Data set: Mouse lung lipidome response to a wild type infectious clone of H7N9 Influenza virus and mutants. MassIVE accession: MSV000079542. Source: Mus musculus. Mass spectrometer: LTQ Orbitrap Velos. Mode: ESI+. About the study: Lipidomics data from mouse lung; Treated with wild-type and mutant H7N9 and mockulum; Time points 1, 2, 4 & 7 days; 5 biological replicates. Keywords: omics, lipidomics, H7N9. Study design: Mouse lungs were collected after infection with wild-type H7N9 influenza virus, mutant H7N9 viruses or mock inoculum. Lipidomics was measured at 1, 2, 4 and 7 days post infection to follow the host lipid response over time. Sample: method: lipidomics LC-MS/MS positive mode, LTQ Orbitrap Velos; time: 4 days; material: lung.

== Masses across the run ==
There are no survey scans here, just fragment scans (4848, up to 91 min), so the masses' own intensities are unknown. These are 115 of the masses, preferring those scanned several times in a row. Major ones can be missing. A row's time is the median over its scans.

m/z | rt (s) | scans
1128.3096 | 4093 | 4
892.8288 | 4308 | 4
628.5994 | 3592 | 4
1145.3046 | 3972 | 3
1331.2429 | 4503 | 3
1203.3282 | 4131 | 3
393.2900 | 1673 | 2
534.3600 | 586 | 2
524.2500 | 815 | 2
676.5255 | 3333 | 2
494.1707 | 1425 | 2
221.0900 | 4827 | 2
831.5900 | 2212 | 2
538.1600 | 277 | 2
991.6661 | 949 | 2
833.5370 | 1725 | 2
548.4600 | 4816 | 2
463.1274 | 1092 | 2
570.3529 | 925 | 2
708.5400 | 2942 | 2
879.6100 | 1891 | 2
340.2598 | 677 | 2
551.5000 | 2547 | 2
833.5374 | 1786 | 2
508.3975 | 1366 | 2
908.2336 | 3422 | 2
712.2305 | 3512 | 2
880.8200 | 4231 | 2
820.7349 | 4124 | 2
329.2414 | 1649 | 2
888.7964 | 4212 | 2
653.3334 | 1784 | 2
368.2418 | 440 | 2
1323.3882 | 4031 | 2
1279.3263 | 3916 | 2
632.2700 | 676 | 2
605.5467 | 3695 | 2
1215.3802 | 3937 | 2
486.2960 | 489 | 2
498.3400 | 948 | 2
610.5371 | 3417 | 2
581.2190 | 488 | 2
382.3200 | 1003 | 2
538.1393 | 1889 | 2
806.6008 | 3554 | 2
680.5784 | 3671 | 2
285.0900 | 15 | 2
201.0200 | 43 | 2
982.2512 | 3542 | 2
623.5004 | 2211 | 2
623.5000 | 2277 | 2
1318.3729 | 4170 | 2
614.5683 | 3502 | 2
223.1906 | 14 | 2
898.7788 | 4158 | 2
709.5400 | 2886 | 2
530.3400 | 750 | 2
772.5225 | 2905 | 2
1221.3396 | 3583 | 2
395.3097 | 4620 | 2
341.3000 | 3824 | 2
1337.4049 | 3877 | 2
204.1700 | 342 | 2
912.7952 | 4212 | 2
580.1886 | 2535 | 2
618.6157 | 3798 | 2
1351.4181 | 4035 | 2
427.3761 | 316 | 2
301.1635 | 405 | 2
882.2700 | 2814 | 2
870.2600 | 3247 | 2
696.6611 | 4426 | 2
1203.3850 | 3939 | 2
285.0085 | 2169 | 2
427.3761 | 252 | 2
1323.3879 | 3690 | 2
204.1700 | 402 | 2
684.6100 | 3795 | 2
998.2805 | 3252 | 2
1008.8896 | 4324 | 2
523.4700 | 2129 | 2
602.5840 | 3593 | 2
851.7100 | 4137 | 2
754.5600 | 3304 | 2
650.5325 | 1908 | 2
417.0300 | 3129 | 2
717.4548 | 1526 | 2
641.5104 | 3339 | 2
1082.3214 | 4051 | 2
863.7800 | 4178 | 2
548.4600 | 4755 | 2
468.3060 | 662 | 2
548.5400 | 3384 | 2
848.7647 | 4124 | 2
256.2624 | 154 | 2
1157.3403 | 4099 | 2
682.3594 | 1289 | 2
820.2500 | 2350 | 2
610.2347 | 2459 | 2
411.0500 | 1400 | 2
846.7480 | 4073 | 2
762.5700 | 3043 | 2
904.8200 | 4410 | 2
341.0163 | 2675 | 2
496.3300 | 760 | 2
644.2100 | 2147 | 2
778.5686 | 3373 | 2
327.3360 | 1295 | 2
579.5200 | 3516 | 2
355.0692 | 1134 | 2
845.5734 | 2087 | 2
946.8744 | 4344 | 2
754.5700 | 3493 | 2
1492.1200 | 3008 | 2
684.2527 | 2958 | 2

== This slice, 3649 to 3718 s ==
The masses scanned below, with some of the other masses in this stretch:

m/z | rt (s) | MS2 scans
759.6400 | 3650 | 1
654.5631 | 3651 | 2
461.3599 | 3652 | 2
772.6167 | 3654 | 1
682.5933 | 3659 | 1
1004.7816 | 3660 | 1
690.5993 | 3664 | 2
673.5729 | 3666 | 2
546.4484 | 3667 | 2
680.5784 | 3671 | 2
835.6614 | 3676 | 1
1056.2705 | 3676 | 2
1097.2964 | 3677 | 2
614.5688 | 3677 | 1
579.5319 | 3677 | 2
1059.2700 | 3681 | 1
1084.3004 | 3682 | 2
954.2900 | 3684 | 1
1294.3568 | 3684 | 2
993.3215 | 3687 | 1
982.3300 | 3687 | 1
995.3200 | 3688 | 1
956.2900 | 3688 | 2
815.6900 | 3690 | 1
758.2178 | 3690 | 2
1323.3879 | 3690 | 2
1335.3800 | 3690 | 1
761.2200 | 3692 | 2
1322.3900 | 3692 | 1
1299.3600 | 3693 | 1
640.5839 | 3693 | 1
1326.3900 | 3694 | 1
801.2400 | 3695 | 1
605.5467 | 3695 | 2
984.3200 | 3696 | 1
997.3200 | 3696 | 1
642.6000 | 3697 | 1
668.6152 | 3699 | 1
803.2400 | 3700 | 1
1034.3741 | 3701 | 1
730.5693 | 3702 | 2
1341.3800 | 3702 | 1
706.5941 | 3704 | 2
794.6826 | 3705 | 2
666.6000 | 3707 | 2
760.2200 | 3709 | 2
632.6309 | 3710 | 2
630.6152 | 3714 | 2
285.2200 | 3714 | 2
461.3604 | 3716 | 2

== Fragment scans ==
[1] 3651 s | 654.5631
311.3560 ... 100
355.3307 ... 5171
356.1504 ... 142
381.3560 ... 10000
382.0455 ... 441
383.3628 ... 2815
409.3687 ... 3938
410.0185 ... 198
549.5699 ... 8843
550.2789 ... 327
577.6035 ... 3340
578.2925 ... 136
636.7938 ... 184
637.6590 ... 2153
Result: The ion is C39H76NO6+. This scan alone may not settle the call.

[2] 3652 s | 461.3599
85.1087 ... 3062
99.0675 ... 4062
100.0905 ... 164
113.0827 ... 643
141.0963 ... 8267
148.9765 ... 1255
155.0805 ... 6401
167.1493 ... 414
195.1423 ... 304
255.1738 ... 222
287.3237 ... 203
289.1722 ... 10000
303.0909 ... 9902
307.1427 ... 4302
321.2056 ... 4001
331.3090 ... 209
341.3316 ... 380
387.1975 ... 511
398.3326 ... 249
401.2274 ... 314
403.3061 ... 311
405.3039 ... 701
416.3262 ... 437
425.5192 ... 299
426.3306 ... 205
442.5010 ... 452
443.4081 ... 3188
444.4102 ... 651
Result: The ion is C29H49O4+. This scan alone may not settle the call. Some main peaks are unassigned, so the spectrum may be mixed.

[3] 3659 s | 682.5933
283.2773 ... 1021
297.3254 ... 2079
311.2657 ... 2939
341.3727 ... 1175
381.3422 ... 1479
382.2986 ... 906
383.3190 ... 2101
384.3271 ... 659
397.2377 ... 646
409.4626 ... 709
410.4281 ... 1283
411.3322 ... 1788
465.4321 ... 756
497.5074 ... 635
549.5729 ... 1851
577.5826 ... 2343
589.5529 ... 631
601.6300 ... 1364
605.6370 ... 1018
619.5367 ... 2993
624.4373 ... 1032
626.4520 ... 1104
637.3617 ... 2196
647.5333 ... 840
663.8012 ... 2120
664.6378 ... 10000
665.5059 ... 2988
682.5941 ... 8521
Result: Tentative composition C41H80NO6+. This scan alone may not settle the call. Some main peaks are unassigned, so the spectrum may be mixed.

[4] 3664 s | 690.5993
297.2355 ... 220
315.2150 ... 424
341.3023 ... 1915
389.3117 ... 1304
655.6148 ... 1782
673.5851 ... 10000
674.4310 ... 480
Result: The ion is C43H80NO5+. This scan alone may not settle the call. Some main peaks are unassigned, so the spectrum may be mixed.

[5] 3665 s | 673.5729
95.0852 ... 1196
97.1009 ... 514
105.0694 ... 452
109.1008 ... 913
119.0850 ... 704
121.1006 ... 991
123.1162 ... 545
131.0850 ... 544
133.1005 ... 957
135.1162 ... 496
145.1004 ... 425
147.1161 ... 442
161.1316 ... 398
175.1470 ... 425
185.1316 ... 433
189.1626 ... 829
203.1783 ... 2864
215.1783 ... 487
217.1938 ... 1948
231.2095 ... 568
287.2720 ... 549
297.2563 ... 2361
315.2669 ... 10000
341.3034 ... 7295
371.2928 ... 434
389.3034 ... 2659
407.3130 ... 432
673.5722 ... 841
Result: Ion C43H77O5+, likely [M+H]+ of C43H76O5; structure open.
Peak assignments: 95.0852 = C7H11+; 97.1009 = C7H13+; 105.0694 = C8H9+; 109.1008 = C8H13+; 119.0850 = C9H11+; 121.1006 = C9H13+; 123.1162 = C9H15+; 131.0850 = C10H11+; 133.1005 = C10H13+; 135.1162 = C10H15+; 145.1004 = C11H13+; 147.1161 = C11H15+; 175.1470 = C13H19+; 185.1316 = C14H17+; 189.1626 = C14H21+; 203.1783 = C15H23+; 215.1783 = C16H23+; 217.1938 = C16H25+; 231.2095 = C17H27+; 287.2720 = C21H35+; 297.2563 = C22H33+; 315.2669 = C22H35O+; 341.3034 = C21H41O3+; 371.2928 = C25H39O2+; 389.3034 = C25H41O3+; 407.3130 = C25H43O4+; 673.5722 = C43H77O5+ (precursor)

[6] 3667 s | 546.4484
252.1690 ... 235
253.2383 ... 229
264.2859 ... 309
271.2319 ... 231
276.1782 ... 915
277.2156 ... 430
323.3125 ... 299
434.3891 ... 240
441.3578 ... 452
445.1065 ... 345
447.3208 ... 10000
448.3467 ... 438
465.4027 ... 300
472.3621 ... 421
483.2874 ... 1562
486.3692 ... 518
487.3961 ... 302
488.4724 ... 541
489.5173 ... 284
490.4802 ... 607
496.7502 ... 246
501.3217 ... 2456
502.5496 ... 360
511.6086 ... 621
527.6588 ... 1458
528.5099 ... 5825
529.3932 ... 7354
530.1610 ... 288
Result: The ion is C34H60NO4+. This scan alone may not settle the call. Some main peaks are unassigned, so the spectrum may be mixed.

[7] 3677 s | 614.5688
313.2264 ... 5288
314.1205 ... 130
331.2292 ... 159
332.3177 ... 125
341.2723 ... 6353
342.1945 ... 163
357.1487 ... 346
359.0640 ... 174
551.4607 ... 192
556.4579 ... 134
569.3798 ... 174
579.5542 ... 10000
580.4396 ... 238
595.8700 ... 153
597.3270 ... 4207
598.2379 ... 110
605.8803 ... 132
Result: Tentative composition C37H76NO5+.

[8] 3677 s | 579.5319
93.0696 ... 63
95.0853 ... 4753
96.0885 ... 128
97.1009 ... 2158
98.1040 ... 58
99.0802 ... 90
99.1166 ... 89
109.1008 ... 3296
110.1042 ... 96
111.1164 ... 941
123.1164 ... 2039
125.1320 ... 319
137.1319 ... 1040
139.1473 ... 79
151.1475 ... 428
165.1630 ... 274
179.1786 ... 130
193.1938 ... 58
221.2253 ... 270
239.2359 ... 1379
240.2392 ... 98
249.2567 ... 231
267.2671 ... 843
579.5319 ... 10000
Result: Tentative composition C37H71O4+.
Peak assignments: 95.0853 = C7H11+; 97.1009 = C7H13+; 109.1008 = C8H13+; 111.1164 = C8H15+; 123.1164 = C9H15+; 125.1320 = C9H17+; 137.1319 = C10H17+; 151.1475 = C11H19+; 165.1630 = C12H21+; 221.2253 = C16H29+; 239.2359 = C16H31O+; 249.2567 = C18H33+; 267.2671 = C18H35O+; 579.5319 = C37H71O4+ (precursor)

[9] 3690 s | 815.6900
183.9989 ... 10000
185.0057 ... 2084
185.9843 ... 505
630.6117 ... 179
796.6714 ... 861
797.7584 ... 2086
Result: Likely the lipid SM 42:1;O2 (C47H96N2O6P, [M]+).
Peak assignments: 183.9989 = C3H7NO6P+

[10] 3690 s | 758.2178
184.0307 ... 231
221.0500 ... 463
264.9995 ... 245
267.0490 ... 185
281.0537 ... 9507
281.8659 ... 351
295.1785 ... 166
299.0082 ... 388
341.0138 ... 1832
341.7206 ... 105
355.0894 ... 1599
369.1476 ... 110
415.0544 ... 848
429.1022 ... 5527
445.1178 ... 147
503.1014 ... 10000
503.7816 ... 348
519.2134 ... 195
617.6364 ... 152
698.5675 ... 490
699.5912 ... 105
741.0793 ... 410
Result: Reads as siloxane background ion. This scan alone may not settle the call.

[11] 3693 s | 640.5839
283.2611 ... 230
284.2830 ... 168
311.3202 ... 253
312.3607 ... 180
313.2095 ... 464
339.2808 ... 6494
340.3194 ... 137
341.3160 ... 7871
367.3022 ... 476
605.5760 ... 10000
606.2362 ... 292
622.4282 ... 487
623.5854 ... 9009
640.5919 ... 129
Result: Tentative composition C39H78NO5+.

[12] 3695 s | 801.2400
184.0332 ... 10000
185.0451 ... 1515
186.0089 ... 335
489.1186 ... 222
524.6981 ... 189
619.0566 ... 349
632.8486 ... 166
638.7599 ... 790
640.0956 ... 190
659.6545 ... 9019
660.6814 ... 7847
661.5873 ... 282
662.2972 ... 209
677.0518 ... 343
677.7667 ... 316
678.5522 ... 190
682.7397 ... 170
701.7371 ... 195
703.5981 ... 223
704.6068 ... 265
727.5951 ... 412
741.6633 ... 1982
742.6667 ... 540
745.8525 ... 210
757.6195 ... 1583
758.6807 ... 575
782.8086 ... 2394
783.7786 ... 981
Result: Tentative composition C35H45O21+. Some main peaks are unassigned, so the spectrum may be mixed.

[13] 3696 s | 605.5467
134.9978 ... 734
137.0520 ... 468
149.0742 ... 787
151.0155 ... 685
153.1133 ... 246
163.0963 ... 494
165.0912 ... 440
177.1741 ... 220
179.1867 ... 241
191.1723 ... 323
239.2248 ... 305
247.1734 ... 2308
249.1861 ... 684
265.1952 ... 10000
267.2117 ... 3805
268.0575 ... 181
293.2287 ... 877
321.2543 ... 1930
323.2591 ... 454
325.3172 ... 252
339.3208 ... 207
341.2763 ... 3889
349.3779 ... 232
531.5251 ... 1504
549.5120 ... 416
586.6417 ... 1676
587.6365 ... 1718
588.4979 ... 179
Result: The ion is C39H73O4+. This scan alone may not settle the call.

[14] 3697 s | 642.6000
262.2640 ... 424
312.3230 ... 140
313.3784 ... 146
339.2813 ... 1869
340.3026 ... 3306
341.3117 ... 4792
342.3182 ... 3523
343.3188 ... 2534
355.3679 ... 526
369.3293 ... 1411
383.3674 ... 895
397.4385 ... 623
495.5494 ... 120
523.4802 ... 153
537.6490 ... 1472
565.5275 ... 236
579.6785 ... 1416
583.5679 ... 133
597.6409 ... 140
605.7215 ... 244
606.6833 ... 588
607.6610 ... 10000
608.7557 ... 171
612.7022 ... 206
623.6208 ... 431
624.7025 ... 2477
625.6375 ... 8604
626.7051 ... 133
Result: Tentative composition C39H80NO5+. Some main peaks are unassigned, so the spectrum may be mixed.

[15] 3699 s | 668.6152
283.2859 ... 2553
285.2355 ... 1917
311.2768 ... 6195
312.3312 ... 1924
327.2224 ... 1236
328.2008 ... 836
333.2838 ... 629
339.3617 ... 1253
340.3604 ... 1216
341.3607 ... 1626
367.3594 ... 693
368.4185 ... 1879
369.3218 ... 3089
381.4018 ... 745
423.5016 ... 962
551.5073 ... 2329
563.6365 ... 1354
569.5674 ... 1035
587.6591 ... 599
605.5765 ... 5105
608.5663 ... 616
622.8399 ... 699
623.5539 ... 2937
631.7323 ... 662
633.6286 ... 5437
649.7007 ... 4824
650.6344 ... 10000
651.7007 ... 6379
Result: Tentative composition C41H82NO5+. This scan alone may not settle the call. Some main peaks are unassigned, so the spectrum may be mixed.

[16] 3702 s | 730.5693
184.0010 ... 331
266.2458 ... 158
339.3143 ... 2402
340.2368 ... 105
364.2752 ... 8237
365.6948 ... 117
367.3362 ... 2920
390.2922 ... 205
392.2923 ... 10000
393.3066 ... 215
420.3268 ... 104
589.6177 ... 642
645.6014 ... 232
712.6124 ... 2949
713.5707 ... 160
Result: Tentative composition C41H81NO7P+. This scan alone may not settle the call.
Peak assignments: 367.3362 = C27H43+

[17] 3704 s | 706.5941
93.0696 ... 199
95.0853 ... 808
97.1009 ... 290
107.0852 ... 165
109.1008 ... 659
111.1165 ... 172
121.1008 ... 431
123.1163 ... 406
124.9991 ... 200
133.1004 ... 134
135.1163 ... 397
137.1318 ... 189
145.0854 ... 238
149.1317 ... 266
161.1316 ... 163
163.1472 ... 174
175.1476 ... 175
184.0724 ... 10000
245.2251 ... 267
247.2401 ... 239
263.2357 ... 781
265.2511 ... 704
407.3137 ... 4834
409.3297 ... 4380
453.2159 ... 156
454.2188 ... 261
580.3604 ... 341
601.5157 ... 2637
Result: Low-mass fragments fit 109.1008 C8H13+, 95.0853 C7H11+. Formula: undetermined. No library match.

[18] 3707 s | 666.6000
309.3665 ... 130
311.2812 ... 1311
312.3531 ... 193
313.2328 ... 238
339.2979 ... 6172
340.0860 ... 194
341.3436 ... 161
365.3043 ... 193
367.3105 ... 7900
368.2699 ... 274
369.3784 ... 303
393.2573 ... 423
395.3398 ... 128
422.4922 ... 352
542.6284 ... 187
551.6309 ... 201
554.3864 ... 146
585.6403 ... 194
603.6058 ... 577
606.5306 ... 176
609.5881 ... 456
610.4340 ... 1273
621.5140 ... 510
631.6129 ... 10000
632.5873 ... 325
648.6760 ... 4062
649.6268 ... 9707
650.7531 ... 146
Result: The ion is C41H80NO5+. Some main peaks are unassigned, so the spectrum may be mixed.

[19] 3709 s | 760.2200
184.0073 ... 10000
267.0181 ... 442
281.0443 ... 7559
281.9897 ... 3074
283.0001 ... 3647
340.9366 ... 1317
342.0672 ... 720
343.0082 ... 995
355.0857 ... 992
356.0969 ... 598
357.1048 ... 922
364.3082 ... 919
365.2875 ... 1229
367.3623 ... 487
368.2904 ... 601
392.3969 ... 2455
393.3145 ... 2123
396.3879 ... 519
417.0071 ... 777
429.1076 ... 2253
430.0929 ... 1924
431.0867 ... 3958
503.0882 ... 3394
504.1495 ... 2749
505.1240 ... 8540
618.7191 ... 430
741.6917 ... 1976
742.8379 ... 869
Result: Reads as siloxane background ion. This scan alone may not settle the call.

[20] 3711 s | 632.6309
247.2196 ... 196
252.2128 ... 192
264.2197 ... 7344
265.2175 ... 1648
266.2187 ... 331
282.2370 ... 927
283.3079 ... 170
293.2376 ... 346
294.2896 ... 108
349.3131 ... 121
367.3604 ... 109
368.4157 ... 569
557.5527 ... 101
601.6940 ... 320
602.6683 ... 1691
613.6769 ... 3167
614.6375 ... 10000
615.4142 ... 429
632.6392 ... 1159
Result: The ion is C42H82NO2+. This scan alone may not settle the call. Some main peaks are unassigned, so the spectrum may be mixed.

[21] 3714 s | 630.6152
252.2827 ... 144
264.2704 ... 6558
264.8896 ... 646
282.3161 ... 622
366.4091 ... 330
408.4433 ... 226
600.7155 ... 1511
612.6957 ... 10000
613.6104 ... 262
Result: The ion is C42H80NO2+. This scan alone may not settle the call. Some main peaks are unassigned, so the spectrum may be mixed.

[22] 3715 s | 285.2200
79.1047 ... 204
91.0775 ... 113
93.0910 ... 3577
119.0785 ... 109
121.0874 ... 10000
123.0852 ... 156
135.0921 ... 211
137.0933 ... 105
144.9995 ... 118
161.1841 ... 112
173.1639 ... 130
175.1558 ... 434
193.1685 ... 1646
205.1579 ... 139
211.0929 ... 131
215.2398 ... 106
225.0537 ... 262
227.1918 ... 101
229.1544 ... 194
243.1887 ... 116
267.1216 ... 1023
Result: The ion is C20H29O+. This scan alone may not settle the call. Some main peaks are unassigned, so the spectrum may be mixed.

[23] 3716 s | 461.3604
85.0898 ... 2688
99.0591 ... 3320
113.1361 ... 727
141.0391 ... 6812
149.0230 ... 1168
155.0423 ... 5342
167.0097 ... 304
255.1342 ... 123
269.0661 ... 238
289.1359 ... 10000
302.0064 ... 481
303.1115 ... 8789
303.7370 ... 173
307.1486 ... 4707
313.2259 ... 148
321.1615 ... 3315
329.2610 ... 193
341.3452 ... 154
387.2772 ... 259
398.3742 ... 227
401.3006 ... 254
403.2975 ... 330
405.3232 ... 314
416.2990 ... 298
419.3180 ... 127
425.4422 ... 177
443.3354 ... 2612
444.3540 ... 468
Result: The ion is C29H49O4+. This scan alone may not settle the call. Some main peaks are unassigned, so the spectrum may be mixed.

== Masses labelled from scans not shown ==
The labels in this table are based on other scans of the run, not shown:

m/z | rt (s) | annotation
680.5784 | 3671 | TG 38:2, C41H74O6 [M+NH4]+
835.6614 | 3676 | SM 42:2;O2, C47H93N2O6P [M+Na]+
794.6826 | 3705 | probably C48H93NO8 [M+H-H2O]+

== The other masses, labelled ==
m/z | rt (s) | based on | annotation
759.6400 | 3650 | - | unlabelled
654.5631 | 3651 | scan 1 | probably C39H76NO6+
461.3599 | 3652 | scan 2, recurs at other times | probably C29H49O4+ (the spectrum may be mixed) (perhaps background, or a peak's tail)
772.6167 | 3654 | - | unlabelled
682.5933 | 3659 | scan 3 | tentatively C41H80NO6+ (the spectrum may be mixed)
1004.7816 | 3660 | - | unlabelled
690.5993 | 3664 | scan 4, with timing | probably [M+NH4]+ of the molecule that gives 673.5729 (C43H76O5)
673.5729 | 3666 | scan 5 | probably C43H76O5 [M+H]+
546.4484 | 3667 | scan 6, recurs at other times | probably C34H60NO4+ (the spectrum may be mixed) (perhaps background, or a peak's tail)
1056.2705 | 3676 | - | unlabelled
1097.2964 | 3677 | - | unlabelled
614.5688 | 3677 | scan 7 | tentatively C37H76NO5+
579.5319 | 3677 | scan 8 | tentatively C37H71O4+
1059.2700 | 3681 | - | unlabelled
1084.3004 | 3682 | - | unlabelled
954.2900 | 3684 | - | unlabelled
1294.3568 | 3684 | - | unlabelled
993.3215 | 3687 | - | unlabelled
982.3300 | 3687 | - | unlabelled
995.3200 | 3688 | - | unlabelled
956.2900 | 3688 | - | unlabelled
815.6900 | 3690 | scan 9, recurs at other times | likely SM 42:1;O2, C47H96N2O6P [M]+ (perhaps background, or a peak's tail)
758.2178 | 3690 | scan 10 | probably a siloxane background ion
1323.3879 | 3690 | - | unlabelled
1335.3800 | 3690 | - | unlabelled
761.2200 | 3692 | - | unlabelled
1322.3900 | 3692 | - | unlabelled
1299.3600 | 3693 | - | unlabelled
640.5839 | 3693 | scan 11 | tentatively C39H78NO5+
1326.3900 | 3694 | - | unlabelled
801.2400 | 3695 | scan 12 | tentatively C35H45O21+ (the spectrum may be mixed)
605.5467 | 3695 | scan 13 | probably C39H73O4+
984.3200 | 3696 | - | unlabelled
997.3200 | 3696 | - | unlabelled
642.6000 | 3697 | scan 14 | tentatively C39H80NO5+ (the spectrum may be mixed)
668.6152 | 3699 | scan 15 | tentatively C41H82NO5+ (the spectrum may be mixed)
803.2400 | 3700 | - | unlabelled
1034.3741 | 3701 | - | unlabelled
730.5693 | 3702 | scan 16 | tentatively C41H81NO7P+
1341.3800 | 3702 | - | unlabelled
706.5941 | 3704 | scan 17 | unlabelled
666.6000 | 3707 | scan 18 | probably C41H80NO5+ (the spectrum may be mixed)
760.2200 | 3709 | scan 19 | probably a siloxane background ion
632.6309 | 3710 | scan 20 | probably C42H82NO2+ (the spectrum may be mixed)
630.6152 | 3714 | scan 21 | probably C42H80NO2+ (the spectrum may be mixed)
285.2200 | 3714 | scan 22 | probably C20H29O+ (the spectrum may be mixed)
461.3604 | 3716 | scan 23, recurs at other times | probably C29H49O4+ (the spectrum may be mixed) (perhaps background, or a peak's tail)

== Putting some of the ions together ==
- At 3666 s, 2 masses probably come from one molecule, C43H76O5: 673.5729 [M+H]+ and 690.5993 [M+NH4]+.